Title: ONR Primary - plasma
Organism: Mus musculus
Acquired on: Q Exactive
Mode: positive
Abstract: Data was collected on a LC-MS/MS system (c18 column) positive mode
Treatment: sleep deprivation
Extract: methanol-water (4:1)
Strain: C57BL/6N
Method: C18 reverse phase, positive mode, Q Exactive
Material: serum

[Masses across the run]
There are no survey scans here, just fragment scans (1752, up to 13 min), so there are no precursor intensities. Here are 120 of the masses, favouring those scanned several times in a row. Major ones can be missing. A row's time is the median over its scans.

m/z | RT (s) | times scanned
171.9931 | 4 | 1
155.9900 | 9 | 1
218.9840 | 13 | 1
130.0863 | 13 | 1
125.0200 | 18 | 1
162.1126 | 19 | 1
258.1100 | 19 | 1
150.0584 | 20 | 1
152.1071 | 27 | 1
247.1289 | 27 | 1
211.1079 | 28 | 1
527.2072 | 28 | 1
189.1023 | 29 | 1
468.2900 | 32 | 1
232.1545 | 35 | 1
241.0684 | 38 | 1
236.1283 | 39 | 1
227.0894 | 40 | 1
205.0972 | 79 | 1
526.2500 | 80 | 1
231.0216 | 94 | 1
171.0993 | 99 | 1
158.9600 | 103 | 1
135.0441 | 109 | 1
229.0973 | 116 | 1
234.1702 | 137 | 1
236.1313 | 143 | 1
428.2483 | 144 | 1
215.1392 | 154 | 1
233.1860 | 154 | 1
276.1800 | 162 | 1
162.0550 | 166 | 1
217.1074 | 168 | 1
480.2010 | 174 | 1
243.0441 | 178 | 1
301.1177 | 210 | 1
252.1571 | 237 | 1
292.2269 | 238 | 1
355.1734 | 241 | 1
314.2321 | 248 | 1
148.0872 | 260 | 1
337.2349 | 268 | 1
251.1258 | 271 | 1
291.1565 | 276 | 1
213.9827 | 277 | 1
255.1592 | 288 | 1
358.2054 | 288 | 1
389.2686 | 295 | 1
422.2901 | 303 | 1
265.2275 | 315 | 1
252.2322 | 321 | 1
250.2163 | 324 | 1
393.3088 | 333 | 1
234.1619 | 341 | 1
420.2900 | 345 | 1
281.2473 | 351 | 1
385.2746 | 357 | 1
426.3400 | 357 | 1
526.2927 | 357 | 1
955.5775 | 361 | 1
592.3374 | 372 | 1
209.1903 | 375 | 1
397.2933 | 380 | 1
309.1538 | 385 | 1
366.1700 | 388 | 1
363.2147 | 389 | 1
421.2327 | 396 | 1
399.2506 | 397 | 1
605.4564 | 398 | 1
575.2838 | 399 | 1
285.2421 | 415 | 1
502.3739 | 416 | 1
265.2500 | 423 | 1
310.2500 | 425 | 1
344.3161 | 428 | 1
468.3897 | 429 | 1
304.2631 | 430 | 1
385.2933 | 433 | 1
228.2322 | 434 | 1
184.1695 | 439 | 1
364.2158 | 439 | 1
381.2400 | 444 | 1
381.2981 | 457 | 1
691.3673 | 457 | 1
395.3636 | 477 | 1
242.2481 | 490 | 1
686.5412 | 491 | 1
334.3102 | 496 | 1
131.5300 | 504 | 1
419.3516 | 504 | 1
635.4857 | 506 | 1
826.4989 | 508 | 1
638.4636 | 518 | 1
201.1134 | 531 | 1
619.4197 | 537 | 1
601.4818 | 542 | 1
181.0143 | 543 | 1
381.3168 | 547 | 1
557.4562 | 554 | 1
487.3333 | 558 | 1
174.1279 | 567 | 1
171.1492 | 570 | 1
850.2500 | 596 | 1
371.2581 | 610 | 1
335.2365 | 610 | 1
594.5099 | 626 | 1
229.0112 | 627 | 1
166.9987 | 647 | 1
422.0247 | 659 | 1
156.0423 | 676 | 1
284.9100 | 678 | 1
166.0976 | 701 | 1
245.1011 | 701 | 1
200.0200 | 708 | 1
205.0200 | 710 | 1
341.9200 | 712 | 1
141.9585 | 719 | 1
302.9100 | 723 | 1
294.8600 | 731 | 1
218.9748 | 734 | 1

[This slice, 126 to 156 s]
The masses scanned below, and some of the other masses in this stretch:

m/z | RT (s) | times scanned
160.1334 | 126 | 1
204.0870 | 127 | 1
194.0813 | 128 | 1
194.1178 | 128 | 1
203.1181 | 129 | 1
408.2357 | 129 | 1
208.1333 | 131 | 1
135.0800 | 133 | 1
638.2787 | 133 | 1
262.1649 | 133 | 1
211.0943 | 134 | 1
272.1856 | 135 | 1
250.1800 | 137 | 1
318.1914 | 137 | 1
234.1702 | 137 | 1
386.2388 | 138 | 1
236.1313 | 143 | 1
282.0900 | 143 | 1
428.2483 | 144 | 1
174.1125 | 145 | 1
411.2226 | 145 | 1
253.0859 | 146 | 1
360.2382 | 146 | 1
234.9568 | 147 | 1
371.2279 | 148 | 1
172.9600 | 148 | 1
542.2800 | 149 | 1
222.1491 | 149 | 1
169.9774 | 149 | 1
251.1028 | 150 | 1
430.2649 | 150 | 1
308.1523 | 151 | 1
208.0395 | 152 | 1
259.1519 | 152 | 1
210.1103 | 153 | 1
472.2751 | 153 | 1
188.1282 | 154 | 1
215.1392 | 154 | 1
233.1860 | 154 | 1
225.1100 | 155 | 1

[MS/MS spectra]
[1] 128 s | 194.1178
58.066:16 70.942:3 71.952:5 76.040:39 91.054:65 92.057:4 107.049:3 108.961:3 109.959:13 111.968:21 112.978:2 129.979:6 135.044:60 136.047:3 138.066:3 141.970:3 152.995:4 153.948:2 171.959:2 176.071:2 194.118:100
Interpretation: The ion is C11H16NO2+.
Fragment ions:
- 58.066: C3H8N+
- 76.040: C2H6NO2+
- 91.054: C7H7+
- 107.049: C7H7O+ (loss of C4H9NO)
- 135.044: C8H7O2+ (loss of C3H9N)
- 194.118: precursor

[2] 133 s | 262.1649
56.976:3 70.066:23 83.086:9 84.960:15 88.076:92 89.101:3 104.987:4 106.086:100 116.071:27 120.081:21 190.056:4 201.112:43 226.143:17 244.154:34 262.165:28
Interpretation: Likely formula C12H23NO5 ([M+H]+, ion C12H24NO5+).
Fragment ions:
- 70.066: C4H8N+
- 83.086: C6H11+
- 88.076: C4H10NO+
- 106.086: C4H12NO2+
- 116.071: C5H10NO2+
- 120.081: C8H10N+
- 201.112: C10H17O4+ (loss of C2H7NO)
- 226.143: C12H20NO3+ (loss of 2 H2O)
- 244.154: C12H22NO4+ (loss of H2O)
- 262.165: precursor
Chance of each structure for C12H23NO5 [M+H]+:
- O=C(O)CCCCCCC(=O)OCCNCCO (in silico), p=13%
- O=C(O)CCCCCCC(=O)N(CCO)CCO (in silico), p=6%
- something else, p=81%

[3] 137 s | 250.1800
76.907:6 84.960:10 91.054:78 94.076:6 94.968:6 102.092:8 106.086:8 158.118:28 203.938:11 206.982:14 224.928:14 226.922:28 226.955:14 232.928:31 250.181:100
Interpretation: Best ion formula, uncertain: C15H24NO2+.

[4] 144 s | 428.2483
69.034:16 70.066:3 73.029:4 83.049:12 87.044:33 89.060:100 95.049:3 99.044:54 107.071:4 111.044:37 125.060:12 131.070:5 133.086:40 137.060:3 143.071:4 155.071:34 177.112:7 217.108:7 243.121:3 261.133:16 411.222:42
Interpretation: Likely formula C18H34O10 ([M+NH4]+, ion C18H38NO10+).
Fragment ions:
- 69.034: C4H5O+
- 73.029: C3H5O2+
- 83.049: C5H7O+
- 87.044: C4H7O2+
- 89.060: C4H9O2+
- 99.044: C5H7O2+
- 111.044: C6H7O2+
- 125.060: C7H9O2+
- 131.070: C6H11O3+
- 133.086: C6H13O3+
- 155.071: C8H11O3+
- 177.112: C8H17O4+
- 217.108: C10H17O5+
- 411.222: C18H35O10+ (loss of NH3)

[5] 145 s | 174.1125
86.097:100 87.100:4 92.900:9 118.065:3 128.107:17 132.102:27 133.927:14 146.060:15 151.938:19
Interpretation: Likely formula C8H15NO3 ([M+H]+, ion C8H16NO3+). This scan alone may not settle the call.
Fragment ions:
- 86.097: C5H12N+ (loss of C3H4O3)
- 128.107: C7H14NO+ (loss of CH2O2)
- 132.102: C6H14NO2+ (loss of C2H2O)
Chance of each structure for C8H15NO3 [M+H]+:
- N-acetyl-l-leucine, CC(=O)NC(CC(C)C)C(=O)O, p=32%
- N-Acetyl-allo-isoleucine, CCC(C)C(NC(C)=O)C(=O)O, p=18%
- N-acetyl-d-norleucine, CCCCC(NC(C)=O)C(=O)O, p=6%
- something else, p=44%

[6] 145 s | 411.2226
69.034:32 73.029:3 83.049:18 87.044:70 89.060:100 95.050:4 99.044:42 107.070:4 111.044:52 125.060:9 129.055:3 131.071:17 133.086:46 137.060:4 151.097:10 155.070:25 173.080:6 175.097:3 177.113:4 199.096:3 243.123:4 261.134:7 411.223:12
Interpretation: Comes out with scan 4, and the two masses fit one molecule, C18H34O10, as [M+NH4]+ there and [M+H]+ here. That would make the ion C18H35O10+.
Fragment ions:
- 69.034: C4H5O+
- 83.049: C5H7O+
- 87.044: C4H7O2+
- 89.060: C4H9O2+
- 95.050: C6H7O+
- 99.044: C5H7O2+
- 107.070: C4H11O3+
- 111.044: C6H7O2+
- 125.060: C7H9O2+
- 131.071: C6H11O3+
- 133.086: C6H13O3+
- 137.060: C8H9O2+
- 151.097: C6H15O4+
- 155.070: C8H11O3+
- 173.080: C8H13O4+
- 261.134: C12H21O6+
- 411.223: precursor
Chance of each structure for C18H34O10 [M+H]+:
- OCCOCCOCCOC1COC2C(OCCOCCOCCO)COC12 (in silico), p=10%
- something else, p=90%

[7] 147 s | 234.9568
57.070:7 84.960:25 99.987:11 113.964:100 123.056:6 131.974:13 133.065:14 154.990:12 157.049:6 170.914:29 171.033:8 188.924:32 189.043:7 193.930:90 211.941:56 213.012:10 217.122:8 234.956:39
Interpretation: Likely inorganic or metal-containing ion.

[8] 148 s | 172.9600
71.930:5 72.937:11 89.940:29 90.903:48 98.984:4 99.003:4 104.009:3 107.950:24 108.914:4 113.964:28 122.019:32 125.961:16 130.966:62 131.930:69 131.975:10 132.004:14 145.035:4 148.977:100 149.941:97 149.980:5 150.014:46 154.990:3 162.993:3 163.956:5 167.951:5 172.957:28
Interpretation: Likely inorganic or metal-containing ion.

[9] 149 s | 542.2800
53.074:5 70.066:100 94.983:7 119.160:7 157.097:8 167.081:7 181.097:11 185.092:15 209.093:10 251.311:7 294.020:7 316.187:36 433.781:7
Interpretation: Likely formula C24H39N5O9 ([M+H]+, ion C24H40N5O9+).
Fragment ions:
- 70.066: C4H8N+
- 157.097: C7H13N2O2+
- 167.081: C8H11N2O2+
- 181.097: C9H13N2O2+
- 185.092: C8H13N2O3+
- 209.093: C10H13N2O3+
- 316.187: C14H26N3O5+

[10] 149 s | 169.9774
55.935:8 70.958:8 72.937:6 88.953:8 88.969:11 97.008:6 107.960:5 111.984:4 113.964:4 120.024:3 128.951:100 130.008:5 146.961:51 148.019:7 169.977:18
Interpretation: Likely inorganic or metal-containing ion.

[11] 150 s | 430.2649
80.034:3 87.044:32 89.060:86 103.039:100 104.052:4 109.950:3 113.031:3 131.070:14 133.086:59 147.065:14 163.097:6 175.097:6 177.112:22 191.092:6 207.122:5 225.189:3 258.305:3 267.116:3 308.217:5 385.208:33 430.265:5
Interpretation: Tentatively CCOC(=O)COCCOCCOCCOCCOCCOCCOCCO (C18H36O10, [M+NH4]+). Likely class: Carboxylic acids and derivatives.
Fragment ions:
- 87.044: C4H7O2+
- 89.060: C4H9O2+
- 103.039: C4H7O3+
- 131.070: C6H11O3+
- 133.086: C6H13O3+
- 147.065: C6H11O4+
- 163.097: C7H15O4+
- 175.097: C8H15O4+
- 177.112: C8H17O4+
- 191.092: C8H15O5+
- 207.122: C9H19O5+
- 385.208: C16H33O10+ (loss of C2H7N)
- 430.265: precursor
Chance of each structure for C18H36O10 [M+NH4]+:
- CCOC(=O)COCCOCCOCCOCCOCCOCCOCCO, p=69%
- COC(=O)CCOCCOCCOCCOCCOCCOCCOCCO, p=5%
- something else, p=26%

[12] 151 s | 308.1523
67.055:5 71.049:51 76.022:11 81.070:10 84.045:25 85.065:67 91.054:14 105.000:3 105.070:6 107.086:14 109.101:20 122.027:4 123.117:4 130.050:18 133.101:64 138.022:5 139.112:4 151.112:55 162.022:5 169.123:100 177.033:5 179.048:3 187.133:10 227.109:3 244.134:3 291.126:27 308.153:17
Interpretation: The ion is C13H26NO5S+.
Fragment ions:
- 67.055: C5H7+
- 71.049: C4H7O+
- 76.022: C2H6NS+
- 81.070: C6H9+
- 84.045: C4H6NO+
- 85.065: C5H9O+
- 91.054: C7H7+
- 105.070: C8H9+
- 107.086: C8H11+
- 109.101: C8H13+
- 122.027: C3H8NO2S+
- 123.117: C9H15+
- 130.050: C5H8NO3+
- 133.101: C10H13+
- 138.022: C3H8NO3S+
- 151.112: C10H15O+
- 162.022: C5H8NO3S+
- 169.123: C10H17O2+
- 187.133: C10H19O3+
- 291.126: C13H23O5S+ (loss of NH3)
- 308.153: precursor

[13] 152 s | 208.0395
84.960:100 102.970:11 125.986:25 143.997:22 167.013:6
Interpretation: Likely calcium adduct ion: CaC7H10N3O2+.

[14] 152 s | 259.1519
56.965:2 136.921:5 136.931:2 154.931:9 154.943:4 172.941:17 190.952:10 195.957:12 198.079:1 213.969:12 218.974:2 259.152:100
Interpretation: Likely inorganic or metal-containing ion.

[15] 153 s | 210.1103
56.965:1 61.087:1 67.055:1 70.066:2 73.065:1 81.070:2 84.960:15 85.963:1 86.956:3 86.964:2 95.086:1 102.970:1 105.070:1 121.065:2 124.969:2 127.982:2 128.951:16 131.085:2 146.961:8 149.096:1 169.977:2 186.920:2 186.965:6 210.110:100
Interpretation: The ion is C9H17NNaO3+. Another ion of the same compound would help confirm this.

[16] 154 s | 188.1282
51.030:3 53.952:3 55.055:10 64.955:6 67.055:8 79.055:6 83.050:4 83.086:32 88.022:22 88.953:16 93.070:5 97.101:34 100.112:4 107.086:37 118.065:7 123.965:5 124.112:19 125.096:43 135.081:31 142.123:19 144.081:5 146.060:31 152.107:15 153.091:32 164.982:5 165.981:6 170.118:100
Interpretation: Tentatively 9-amino-9-oxononanoic acid, NC(=O)CCCCCCCC(=O)O (C9H17NO3, [M+H]+). Likely class: Fatty Acyls.
Fragment ions:
- 55.055: C4H7+
- 67.055: C5H7+
- 79.055: C6H7+
- 83.050: C5H7O+
- 83.086: C6H11+
- 93.070: C7H9+
- 97.101: C7H13+ (loss of C2H5NO3)
- 100.112: C6H14N+ (loss of C3H4O3)
- 107.086: C8H11+
- 118.065: C8H8N+
- 124.112: C8H14N+ (loss of CH2O2 + H2O)
- 125.096: C8H13O+ (loss of CH5NO2)
- 135.081: C9H11O+ (loss of 2 H2O + NH3)
- 142.123: C8H16NO+ (loss of CH2O2)
- 152.107: C9H14NO+ (loss of 2 H2O)
- 153.091: C9H13O2+ (loss of H2O + NH3)
- 170.118: C9H16NO2+ (loss of H2O)
Chance of each structure for C9H17NO3 [M+H]+:
- 9-amino-9-oxononanoic acid, NC(=O)CCCCCCCC(=O)O, p=50%
- 8-amino-7-oxononanoic acid, CC(N)C(=O)CCCCCC(=O)O, p=7%
- 8-amino-2-methyl-8-oxooctanoic acid, CC(CCCCCC(N)=O)C(=O)O, p=5%
- something else, p=38%

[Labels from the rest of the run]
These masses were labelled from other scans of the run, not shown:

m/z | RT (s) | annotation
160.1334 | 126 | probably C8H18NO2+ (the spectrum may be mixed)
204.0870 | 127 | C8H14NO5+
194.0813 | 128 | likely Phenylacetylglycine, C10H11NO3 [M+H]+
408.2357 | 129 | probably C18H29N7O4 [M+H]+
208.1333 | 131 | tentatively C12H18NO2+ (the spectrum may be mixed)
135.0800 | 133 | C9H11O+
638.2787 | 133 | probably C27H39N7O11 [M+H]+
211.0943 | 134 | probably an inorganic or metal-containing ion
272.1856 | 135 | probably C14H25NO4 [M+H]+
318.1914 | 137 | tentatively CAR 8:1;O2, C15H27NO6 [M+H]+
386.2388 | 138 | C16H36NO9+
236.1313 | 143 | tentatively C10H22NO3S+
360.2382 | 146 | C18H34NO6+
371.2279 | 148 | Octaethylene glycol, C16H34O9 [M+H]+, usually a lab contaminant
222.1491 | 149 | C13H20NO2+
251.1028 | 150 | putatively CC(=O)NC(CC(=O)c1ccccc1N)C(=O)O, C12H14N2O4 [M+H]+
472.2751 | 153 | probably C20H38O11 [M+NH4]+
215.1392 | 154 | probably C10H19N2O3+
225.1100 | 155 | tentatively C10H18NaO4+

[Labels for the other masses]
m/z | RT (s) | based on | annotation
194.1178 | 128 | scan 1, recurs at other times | C11H16NO2+ (perhaps background, or a peak's tail)
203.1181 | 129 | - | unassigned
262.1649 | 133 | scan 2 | probably C12H23NO5 [M+H]+
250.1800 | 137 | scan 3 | tentatively C15H24NO2+
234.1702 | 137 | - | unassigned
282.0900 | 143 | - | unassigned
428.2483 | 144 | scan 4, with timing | probably [M+NH4]+ of the molecule that gives 411.2226 (C18H34O10)
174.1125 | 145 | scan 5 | probably C8H15NO3 [M+H]+
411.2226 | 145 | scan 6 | probably C18H34O10 [M+H]+
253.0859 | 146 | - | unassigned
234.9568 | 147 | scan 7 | probably an inorganic or metal-containing ion
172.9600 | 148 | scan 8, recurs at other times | probably an inorganic or metal-containing ion (perhaps background, or a peak's tail)
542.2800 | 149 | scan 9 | probably C24H39N5O9 [M+H]+
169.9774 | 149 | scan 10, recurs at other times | probably an inorganic or metal-containing ion (perhaps background, or a peak's tail)
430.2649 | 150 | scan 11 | tentatively CCOC(=O)COCCOCCOCCOCCOCCOCCOCCO, C18H36O10 [M+NH4]+, usually a lab contaminant
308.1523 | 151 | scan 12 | C13H26NO5S+
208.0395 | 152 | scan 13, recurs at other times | probably a calcium adduct ion (perhaps background, or a peak's tail)
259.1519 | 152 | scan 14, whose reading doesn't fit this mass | unassigned
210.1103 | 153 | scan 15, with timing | probably [M+Na]+ of the molecule that gives 188.1282 (tentatively 9-amino-9-oxononanoic acid)
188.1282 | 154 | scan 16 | tentatively 9-amino-9-oxononanoic acid, C9H17NO3 [M+H]+
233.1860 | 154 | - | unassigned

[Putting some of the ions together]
- At 145 s, 2 masses probably come from one molecule, C18H34O10: 411.2226 [M+H]+ and 428.2483 [M+NH4]+.
- At 154 s, 2 masses probably come from one molecule, tentatively 9-amino-9-oxononanoic acid (C9H17NO3): 188.1282 [M+H]+ and 210.1103 [M+Na]+.